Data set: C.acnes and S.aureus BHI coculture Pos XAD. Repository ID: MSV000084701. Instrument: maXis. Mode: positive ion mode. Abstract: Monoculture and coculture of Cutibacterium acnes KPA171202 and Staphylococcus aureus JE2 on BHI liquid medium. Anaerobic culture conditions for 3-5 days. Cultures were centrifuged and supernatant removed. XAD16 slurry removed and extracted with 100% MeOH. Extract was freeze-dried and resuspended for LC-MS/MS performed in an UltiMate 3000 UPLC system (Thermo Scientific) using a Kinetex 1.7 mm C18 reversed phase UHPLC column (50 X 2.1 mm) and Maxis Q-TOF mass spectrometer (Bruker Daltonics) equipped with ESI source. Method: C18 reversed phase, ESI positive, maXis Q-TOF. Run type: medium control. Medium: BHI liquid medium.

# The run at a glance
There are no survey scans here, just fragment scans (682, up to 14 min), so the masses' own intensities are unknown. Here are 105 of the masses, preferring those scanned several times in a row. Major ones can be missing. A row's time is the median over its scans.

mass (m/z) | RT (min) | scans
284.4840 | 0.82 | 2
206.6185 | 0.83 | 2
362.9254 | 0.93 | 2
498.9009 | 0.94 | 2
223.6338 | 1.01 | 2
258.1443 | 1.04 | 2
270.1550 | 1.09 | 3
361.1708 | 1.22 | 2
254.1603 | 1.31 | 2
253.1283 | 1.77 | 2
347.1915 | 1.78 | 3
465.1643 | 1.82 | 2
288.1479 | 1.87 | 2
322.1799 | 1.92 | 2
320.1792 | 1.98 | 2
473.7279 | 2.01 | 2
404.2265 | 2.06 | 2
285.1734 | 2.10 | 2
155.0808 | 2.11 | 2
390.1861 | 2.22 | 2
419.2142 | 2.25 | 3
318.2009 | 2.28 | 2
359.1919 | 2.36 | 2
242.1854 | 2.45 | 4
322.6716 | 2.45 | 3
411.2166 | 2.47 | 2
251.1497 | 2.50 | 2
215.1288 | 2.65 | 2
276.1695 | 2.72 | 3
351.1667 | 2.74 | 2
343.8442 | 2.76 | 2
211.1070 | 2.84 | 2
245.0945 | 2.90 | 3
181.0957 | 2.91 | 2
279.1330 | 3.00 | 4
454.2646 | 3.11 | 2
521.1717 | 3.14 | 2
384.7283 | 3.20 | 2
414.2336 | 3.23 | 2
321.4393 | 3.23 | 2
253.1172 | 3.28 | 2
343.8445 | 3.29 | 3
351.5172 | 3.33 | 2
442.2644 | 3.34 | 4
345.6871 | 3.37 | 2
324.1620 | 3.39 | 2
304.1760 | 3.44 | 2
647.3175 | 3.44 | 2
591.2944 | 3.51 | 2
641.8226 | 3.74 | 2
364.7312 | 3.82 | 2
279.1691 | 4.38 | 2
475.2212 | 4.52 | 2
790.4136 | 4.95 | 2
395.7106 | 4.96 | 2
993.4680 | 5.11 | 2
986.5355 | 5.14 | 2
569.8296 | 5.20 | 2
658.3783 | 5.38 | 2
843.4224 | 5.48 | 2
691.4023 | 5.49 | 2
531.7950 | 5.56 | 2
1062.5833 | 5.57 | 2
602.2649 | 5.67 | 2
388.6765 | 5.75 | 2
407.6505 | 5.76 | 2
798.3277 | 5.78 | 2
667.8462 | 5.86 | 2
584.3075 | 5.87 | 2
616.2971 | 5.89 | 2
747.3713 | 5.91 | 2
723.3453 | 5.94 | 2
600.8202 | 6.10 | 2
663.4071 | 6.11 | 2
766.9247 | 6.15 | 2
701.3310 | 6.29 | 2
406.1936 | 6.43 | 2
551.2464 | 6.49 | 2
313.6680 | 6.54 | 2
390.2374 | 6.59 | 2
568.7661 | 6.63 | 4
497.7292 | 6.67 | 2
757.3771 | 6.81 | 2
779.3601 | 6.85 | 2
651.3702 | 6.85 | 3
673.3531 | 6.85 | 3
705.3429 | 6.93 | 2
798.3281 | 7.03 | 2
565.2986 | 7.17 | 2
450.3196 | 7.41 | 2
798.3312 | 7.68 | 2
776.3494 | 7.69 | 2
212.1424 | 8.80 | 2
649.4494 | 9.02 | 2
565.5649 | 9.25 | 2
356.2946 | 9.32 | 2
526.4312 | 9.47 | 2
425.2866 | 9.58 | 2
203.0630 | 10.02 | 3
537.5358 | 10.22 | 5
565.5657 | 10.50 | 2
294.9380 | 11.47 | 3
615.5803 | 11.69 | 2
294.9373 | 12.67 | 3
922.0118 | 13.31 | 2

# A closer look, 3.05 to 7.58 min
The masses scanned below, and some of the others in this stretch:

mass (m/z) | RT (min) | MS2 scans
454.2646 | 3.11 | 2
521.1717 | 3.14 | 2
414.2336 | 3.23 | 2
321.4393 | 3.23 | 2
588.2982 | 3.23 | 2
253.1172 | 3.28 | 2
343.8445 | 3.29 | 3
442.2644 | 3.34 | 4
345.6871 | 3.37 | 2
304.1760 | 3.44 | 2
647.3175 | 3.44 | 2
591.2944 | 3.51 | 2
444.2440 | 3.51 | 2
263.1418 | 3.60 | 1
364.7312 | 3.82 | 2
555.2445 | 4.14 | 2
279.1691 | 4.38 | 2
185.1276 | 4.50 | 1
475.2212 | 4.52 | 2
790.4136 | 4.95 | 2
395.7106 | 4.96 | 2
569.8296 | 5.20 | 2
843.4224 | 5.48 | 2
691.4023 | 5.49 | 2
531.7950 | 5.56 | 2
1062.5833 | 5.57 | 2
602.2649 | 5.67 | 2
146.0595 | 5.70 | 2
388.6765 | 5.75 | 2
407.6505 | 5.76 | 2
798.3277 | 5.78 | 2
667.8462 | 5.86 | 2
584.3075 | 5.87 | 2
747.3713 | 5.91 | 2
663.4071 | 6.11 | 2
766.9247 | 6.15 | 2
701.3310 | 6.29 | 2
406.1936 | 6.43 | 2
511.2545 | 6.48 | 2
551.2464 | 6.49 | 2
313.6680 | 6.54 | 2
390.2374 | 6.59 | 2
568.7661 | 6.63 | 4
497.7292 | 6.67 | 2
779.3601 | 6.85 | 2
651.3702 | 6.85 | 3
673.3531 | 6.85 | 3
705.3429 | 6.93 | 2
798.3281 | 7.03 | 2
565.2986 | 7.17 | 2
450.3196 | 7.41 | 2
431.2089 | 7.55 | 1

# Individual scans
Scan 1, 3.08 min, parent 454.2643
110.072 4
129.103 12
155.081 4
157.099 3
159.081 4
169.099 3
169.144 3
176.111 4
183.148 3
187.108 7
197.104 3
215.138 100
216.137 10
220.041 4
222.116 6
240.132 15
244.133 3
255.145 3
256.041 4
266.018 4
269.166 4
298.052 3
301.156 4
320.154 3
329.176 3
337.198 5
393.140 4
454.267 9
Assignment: Ion C21H36N5O6+, likely [M+H]+ of C21H35N5O6; structure open. (p = 0.92). Likely class: Polypeptides. This scan alone may not settle the call.
Peaks: 215.138 C10H19N2O3+; 216.137 C14H18NO+; 240.132 C11H18N3O3+; 454.267 C21H36N5O6+ precursor
Chance of each structure for C21H35N5O6 [M+H]+: CC(C)C(NC(=O)C1CCCN1C(=O)C(CCCCN)NC(=O)C1CCC(=O)N1)C(=O)O (in silico) 0.20; other 0.80

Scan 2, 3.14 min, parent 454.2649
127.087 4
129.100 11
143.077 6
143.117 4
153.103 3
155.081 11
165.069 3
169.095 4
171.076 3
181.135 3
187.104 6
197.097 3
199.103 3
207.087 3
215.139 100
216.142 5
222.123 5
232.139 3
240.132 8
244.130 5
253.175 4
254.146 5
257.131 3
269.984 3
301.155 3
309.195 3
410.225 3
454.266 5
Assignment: Ion C21H36N5O6+, likely [M+H]+ of C21H35N5O6; structure open. (p = 0.93). Likely class: Polypeptides.
Peaks: 215.139 C10H19N2O3+; 240.132 C11H18N3O3+; 253.175 C10H25N2O5+; 454.266 C21H36N5O6+ precursor
Chance of each structure for C21H35N5O6 [M+H]+: CC(C)C(NC(=O)C1CCCN1C(=O)C(CCCCN)NC(=O)C1CCC(=O)N1)C(=O)O (in silico) 0.22; other 0.78

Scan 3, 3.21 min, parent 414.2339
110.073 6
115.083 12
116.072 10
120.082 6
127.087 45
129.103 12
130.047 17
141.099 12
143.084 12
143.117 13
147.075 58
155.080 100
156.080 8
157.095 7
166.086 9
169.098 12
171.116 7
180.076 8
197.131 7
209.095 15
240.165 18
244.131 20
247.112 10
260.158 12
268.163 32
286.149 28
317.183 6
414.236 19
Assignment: Ion C18H32N5O6+, likely [M+H]+ of C18H31N5O6; structure open. (p = 0.93). Likely class: Polypeptides.
Peaks: 127.087 C6H11N2O+; 143.084 C11H11+; 143.117 C7H15N2O+; 147.075 C5H11N2O3+; 155.080 C7H11N2O2+; 156.080 C11H10N+; 157.095 C7H13N2O2+; 166.086 C9H12NO2+; 171.116 C13H15+; 180.076 C8H10N3O2+; 197.131 C15H17+; 209.095 C15H13O+; 240.165 C7H22N5O4+ (C11H10O2 lost); 244.131 C15H18NO2+; 260.158 C11H22N3O4+ (C7H10N2O2 lost); 268.163 C13H22N3O3+ (C5H10N2O3 lost); 286.149 C11H20N5O4+ (C7H12O2 lost); 414.236 C18H32N5O6+ precursor
Chance of each structure for C18H31N5O6 [M+H]+: CC(C)CC(NC(=O)CNC(=O)C1CCCN1)C(=O)NC(CCC(N)=O)C(=O)O 0.19; CCC(C)C(NC(=O)CNC(=O)C1CCCN1)C(=O)NC(CCC(N)=O)C(=O)O (in silico) 0.05; other 0.76

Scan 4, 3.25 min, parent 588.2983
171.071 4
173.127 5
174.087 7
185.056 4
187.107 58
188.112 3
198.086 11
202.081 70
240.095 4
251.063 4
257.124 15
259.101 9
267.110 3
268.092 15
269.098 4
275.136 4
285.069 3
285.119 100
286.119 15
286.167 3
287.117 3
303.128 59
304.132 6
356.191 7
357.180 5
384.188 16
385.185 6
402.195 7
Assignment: Ion C24H42N7O10+, likely [M+H]+ of C24H41N7O10; structure open. (p = 0.96). Likely class: Carboxylic acids and derivatives.
Peaks: 173.127 C8H17N2O2+; 174.087 C6H12N3O3+; 187.107 C8H15N2O3+; 198.086 C8H12N3O3+; 202.081 C7H12N3O4+; 384.188 C21H26N3O4+; 385.185 C19H29O8+; 402.195 C16H28N5O7+ (C8H14N2O3 lost)

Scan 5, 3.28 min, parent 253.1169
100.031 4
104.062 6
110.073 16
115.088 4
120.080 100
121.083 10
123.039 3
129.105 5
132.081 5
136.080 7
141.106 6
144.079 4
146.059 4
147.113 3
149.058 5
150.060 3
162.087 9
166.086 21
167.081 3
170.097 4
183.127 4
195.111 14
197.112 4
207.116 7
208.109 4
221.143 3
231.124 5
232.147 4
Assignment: Ion C12H17N2O4+, likely [M+H]+ of C12H16N2O4; structure open. (p = 0.95). Likely class: Carboxylic acids and derivatives.
Peaks: 120.080 C8H10N+ (C4H7NO4 lost); 132.081 C9H10N+ (C3H7NO4 lost); 144.079 C10H10N+ (C2H7NO4 lost); 146.059 C9H8NO+ (C3H9NO3 lost); 149.058 C9H9O2+ (C3H8N2O2 lost); 166.086 C9H12NO2+ (C3H5NO2 lost); 195.111 C10H15N2O2+ (C2H2O2 lost)
Chance of each structure for C12H16N2O4 [M+H]+: Ser-phe, NC(CO)C(=O)NC(Cc1ccccc1)C(=O)O 0.17; other 0.83

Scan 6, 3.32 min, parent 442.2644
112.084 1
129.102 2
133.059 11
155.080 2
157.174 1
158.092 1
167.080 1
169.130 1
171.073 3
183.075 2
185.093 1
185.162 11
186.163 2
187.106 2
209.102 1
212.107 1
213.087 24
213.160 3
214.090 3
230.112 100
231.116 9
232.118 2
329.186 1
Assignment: Ion C20H36N5O6+, likely [M+H]+ of C20H35N5O6; structure open. (p = 1.00).
Peaks: 133.059 C4H9N2O3+; 213.087 C12H11N3O+•; 230.112 C9H16N3O4+
Chance of each structure for C20H35N5O6 [M+H]+: CCC(C)C(N)C(=O)NC(C(=O)N1CCCC1C(=O)NC(CC(N)=O)C(=O)O)C(C)C (in silico) 0.10; CC(C)CC(N)C(=O)NC(C(=O)N1CCCC1C(=O)NC(CC(N)=O)C(=O)O)C(C)C (in silico) 0.07; other 0.83

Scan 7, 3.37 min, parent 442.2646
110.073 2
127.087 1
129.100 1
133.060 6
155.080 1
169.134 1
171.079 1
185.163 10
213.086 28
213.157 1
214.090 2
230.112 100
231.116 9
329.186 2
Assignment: Ion C20H36N5O6+, likely [M+H]+ of C20H35N5O6; structure open. (p = 1.00).
Peaks: 133.060 C4H9N2O3+; 185.163 C10H21N2O+; 213.086 C9H13N2O4+; 230.112 C9H16N3O4+
Chance of each structure for C20H35N5O6 [M+H]+: CCC(C)C(N)C(=O)NC(C(=O)N1CCCC1C(=O)NC(CC(N)=O)C(=O)O)C(C)C (in silico) 0.10; CC(C)CC(N)C(=O)NC(C(=O)N1CCCC1C(=O)NC(CC(N)=O)C(=O)O)C(C)C (in silico) 0.07; other 0.83

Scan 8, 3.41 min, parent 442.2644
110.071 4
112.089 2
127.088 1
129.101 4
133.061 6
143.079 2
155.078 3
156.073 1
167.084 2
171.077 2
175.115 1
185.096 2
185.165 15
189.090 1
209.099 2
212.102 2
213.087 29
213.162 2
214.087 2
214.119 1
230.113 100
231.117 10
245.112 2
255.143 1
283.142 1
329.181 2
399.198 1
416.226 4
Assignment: Ion C20H36N5O6+, likely [M+H]+ of C20H35N5O6; structure open. (p = 0.97).
Peaks: 129.101 C6H13N2O+; 133.061 C4H9N2O3+; 185.165 C10H21N2O+; 213.087 C12H11N3O+•
Chance of each structure for C20H35N5O6 [M+H]+: CCC(C)C(N)C(=O)NC(C(=O)N1CCCC1C(=O)NC(CC(N)=O)C(=O)O)C(C)C (in silico) 0.10; CC(C)CC(N)C(=O)NC(C(=O)N1CCCC1C(=O)NC(CC(N)=O)C(=O)O)C(C)C (in silico) 0.07; other 0.83

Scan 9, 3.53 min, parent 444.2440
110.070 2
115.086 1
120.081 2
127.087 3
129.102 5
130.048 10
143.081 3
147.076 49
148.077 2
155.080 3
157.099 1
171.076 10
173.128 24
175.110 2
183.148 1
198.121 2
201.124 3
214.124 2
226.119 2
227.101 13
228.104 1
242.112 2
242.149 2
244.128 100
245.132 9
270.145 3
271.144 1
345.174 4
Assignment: Ion C19H34N5O7+, likely [M+H]+ of C19H33N5O7; structure open. (p = 0.98).
Peaks: 129.102 C6H13N2O+; 130.048 C5H8NO3+; 147.076 C5H11N2O3+; 171.076 C7H11N2O3+; 173.128 C8H17N2O2+; 227.101 C10H15N2O4+; 244.128 C10H18N3O4+; 345.174 C14H25N4O6+ (C5H9NO lost)
Chance of each structure for C19H33N5O7 [M+H]+: CCC(C)C(NC(=O)C(N)CO)C(=O)N1CCCC1C(=O)NC(CCC(N)=O)C(=O)O (in silico) 0.13; CC(C)CC(NC(=O)C(N)CO)C(=O)N1CCCC1C(=O)NC(CCC(N)=O)C(=O)O (in silico) 0.06; other 0.81

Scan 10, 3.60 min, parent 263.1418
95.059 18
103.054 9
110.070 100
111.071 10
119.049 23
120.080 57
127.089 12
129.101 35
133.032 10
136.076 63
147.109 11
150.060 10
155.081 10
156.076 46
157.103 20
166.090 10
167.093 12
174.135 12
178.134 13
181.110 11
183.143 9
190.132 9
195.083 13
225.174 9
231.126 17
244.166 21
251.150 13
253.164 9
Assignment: Best ion formula, uncertain: C11H23N2O3S+. This spectrum alone may not be enough to confirm it.

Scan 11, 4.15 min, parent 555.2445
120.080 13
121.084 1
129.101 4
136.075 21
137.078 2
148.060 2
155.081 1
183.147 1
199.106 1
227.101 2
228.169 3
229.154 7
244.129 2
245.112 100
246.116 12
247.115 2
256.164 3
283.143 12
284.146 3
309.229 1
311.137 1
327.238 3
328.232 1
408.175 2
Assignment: Ion C28H35N4O8+, likely [M+H]+ of C28H34N4O8; structure open. (p = 0.97). Likely class: Polypeptides.
Peaks: 120.080 C8H10N+; 136.075 C8H10NO+; 229.154 C11H21N2O3+; 245.112 C10H17N2O5+; 283.143 C17H19N2O2+
Chance of each structure for C28H34N4O8 [M+H]+: NC(Cc1ccccc1)C(=O)NC(Cc1ccc(O)cc1)C(=O)N1CCCC1C(=O)NC(CCC(=O)O)C(=O)O (in silico) 0.20; NC(Cc1ccc(O)cc1)C(=O)NC(Cc1ccccc1)C(=O)N1CCCC1C(=O)NC(CCC(=O)O)C(=O)O (in silico) 0.03; other 0.77

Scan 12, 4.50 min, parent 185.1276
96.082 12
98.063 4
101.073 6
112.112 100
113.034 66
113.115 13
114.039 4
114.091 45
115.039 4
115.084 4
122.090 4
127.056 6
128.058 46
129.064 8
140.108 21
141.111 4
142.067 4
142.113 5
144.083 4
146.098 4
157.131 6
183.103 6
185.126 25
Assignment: Ion C9H17N2O2+, likely [M+H]+ of C9H16N2O2; structure open. This scan alone may not settle the call. (p = 0.80).
Peaks: 112.112 C7H14N+ (C2H3NO2 lost); 113.034 C4H5N2O2+ (C5H12 lost); 114.091 C6H12NO+ (C3H5NO lost); 185.126 C9H17N2O2+ precursor
Chance of each structure for C9H16N2O2 [M+H]+: 3-methyl-6-(2-methylpropyl)piperazine-2,5-dione, CC(C)CC1NC(=O)C(C)NC1=O 0.09; 3-[(2S)-Butan-2-yl]-6-methylpiperazine-2,5-dione, CCC(C)C1NC(=O)C(C)NC1=O 0.07; other 0.84

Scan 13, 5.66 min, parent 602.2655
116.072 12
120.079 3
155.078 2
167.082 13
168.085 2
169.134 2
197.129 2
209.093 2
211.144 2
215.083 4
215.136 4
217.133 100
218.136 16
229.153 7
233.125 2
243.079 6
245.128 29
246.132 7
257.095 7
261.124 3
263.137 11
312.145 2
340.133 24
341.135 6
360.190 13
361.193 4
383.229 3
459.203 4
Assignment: Ion C29H40N5O7S+, likely [M+H]+ of C29H39N5O7S; structure open. (p = 0.96).
Peaks: 217.133 C13H17N2O+; 229.153 C11H21N2O3+; 245.128 C14H17N2O2+; 263.137 C14H19N2O3+; 340.133 C20H22NO2S+
Chance of each structure for C29H39N5O7S [M+H]+: CSCCC(NC(=O)C1CCC(=O)N1)C(=O)N1CCCC1C(=O)NC(Cc1ccccc1)C(=O)N1CCCC1C(=O)O (in silico) 0.22; other 0.78

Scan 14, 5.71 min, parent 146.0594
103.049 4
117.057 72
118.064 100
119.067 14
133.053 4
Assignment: Composition C9H8NO+; not identified further. (p = 1.00).
Peaks: 117.057 C8H7N+•; 118.064 C8H8N+ (CO lost)

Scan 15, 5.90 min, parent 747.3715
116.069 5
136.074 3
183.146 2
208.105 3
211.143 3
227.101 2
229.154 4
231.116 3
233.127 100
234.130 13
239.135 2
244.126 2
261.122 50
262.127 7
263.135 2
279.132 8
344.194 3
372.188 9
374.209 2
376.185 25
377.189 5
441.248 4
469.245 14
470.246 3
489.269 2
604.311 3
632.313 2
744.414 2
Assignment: Ion C39H51N6O9+, likely [M+H]+ of C39H50N6O9; structure open. (p = 0.96). Likely class: Polypeptides.
Peaks: 116.069 C5H10NO2+; 229.154 C11H21N2O3+; 233.127 C13H17N2O2+; 261.122 C14H17N2O3+; 372.188 C20H26N3O4+; 376.185 C19H26N3O5+; 469.245 C30H33N2O3+

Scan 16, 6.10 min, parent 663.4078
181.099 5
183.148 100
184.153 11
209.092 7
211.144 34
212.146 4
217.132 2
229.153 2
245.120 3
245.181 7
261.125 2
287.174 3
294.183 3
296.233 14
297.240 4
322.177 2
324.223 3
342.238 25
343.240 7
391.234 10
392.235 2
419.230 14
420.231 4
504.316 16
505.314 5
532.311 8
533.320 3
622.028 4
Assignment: Ion C33H55N6O8+, likely [M+H]+ of C33H54N6O8; structure open. (p = 0.97). Likely class: Polypeptides.
Peaks: 181.099 C14H13+; 183.148 C10H19N2O+; 209.092 C10H13N2O3+; 211.144 C11H19N2O2+; 419.230 C23H33NO6+•

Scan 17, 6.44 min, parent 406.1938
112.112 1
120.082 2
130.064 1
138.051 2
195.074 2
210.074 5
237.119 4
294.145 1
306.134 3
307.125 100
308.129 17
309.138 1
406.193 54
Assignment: Ion C18H29N3NaO6+, likely [M+Na]+ of C18H29N3O6; structure open. (p = 0.99).
Peaks: 210.074 C10H12NO4+ (C8H17N2NaO2 lost); 237.119 C10H18N2NaO3+ (C8H11NO3 lost); 406.193 C18H29N3NaO6+ precursor

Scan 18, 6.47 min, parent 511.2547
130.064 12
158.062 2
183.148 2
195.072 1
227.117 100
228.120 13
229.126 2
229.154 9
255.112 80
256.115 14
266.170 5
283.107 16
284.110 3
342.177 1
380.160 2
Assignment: Ion C27H35N4O6+, likely [M+H]+ of C27H34N4O6; structure open. (p = 0.95).
Peaks: 130.064 C9H8N+; 227.117 C14H15N2O+; 229.154 C11H21N2O3+; 255.112 C15H15N2O2+; 266.170 C10H24N3O5+; 283.107 C16H15N2O3+

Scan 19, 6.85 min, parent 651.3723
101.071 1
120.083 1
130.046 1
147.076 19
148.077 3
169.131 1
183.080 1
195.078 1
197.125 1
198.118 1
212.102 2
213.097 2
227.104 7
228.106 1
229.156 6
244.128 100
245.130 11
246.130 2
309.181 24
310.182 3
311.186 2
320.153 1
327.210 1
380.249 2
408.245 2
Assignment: Composition C31H51N6O9+; not identified further. (p = 0.95).
Peaks: 147.076 C5H11N2O3+; 244.128 C10H18N3O4+

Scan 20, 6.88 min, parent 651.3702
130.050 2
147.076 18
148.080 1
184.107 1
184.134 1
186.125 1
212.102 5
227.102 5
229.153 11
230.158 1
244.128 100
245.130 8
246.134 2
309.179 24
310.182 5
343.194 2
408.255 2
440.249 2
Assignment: Composition C31H51N6O9+; not identified further. (p = 0.95).
Peaks: 147.076 C5H11N2O3+; 212.102 C9H14N3O3+; 229.153 C11H21N2O3+; 244.128 C10H18N3O4+

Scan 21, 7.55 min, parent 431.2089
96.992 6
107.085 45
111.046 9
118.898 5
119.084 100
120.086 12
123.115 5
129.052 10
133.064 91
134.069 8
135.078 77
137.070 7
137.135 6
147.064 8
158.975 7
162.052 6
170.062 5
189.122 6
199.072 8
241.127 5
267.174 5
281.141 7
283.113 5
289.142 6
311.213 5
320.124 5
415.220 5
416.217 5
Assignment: By mass alone: 119.084 C9H11+, 107.085 C8H11+.

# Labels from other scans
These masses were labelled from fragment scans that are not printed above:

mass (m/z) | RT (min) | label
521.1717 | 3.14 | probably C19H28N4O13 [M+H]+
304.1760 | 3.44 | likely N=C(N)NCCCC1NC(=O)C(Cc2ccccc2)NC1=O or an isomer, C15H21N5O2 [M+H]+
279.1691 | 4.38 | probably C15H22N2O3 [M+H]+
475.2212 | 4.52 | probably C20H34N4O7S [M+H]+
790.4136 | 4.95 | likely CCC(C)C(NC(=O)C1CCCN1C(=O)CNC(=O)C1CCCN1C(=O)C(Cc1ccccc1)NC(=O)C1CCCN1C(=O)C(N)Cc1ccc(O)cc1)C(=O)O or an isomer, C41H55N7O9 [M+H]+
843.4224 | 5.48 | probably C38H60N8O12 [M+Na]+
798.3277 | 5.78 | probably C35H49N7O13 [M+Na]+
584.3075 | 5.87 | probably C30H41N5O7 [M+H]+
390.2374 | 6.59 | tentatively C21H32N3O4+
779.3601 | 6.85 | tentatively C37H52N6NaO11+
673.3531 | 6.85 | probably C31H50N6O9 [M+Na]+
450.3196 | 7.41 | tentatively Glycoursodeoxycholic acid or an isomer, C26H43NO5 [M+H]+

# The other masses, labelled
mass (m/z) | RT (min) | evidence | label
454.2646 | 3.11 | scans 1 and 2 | probably C21H35N5O6 [M+H]+
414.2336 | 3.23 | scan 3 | probably C18H31N5O6 [M+H]+
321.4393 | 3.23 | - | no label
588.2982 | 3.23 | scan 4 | probably C24H41N7O10 [M+H]+
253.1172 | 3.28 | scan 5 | probably C12H16N2O4 [M+H]+
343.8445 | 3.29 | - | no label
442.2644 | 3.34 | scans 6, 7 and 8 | probably C20H35N5O6 [M+H]+
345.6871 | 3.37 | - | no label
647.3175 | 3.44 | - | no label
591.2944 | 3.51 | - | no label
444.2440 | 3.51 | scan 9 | probably C19H33N5O7 [M+H]+
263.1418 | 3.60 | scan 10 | tentatively C11H23N2O3S+
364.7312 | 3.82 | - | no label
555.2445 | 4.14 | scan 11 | probably C28H34N4O8 [M+H]+
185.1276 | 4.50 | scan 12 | probably C9H16N2O2 [M+H]+
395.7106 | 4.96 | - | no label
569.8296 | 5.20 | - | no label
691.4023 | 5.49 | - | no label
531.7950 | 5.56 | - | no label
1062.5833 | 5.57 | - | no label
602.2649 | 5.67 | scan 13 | probably C29H39N5O7S [M+H]+
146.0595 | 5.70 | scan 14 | C9H8NO+
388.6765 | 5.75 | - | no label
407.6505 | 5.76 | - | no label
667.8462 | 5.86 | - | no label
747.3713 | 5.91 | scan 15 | probably C39H50N6O9 [M+H]+
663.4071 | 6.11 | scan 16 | probably C33H54N6O8 [M+H]+
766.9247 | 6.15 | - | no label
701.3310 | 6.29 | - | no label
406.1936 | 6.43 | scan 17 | probably C18H29N3O6 [M+Na]+
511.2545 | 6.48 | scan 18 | probably C27H34N4O6 [M+H]+
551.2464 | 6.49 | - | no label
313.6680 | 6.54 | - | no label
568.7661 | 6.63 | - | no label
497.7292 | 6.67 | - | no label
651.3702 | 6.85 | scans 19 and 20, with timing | probably [M+H]+ of the molecule that gives 673.3531 (C31H50N6O9)
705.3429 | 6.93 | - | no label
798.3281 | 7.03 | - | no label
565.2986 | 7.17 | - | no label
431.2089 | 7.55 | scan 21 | no label

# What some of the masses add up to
- At 6.85 min, 2 masses probably come from one molecule, C31H50N6O9: 673.3531 [M+Na]+ and 651.3702 [M+H]+.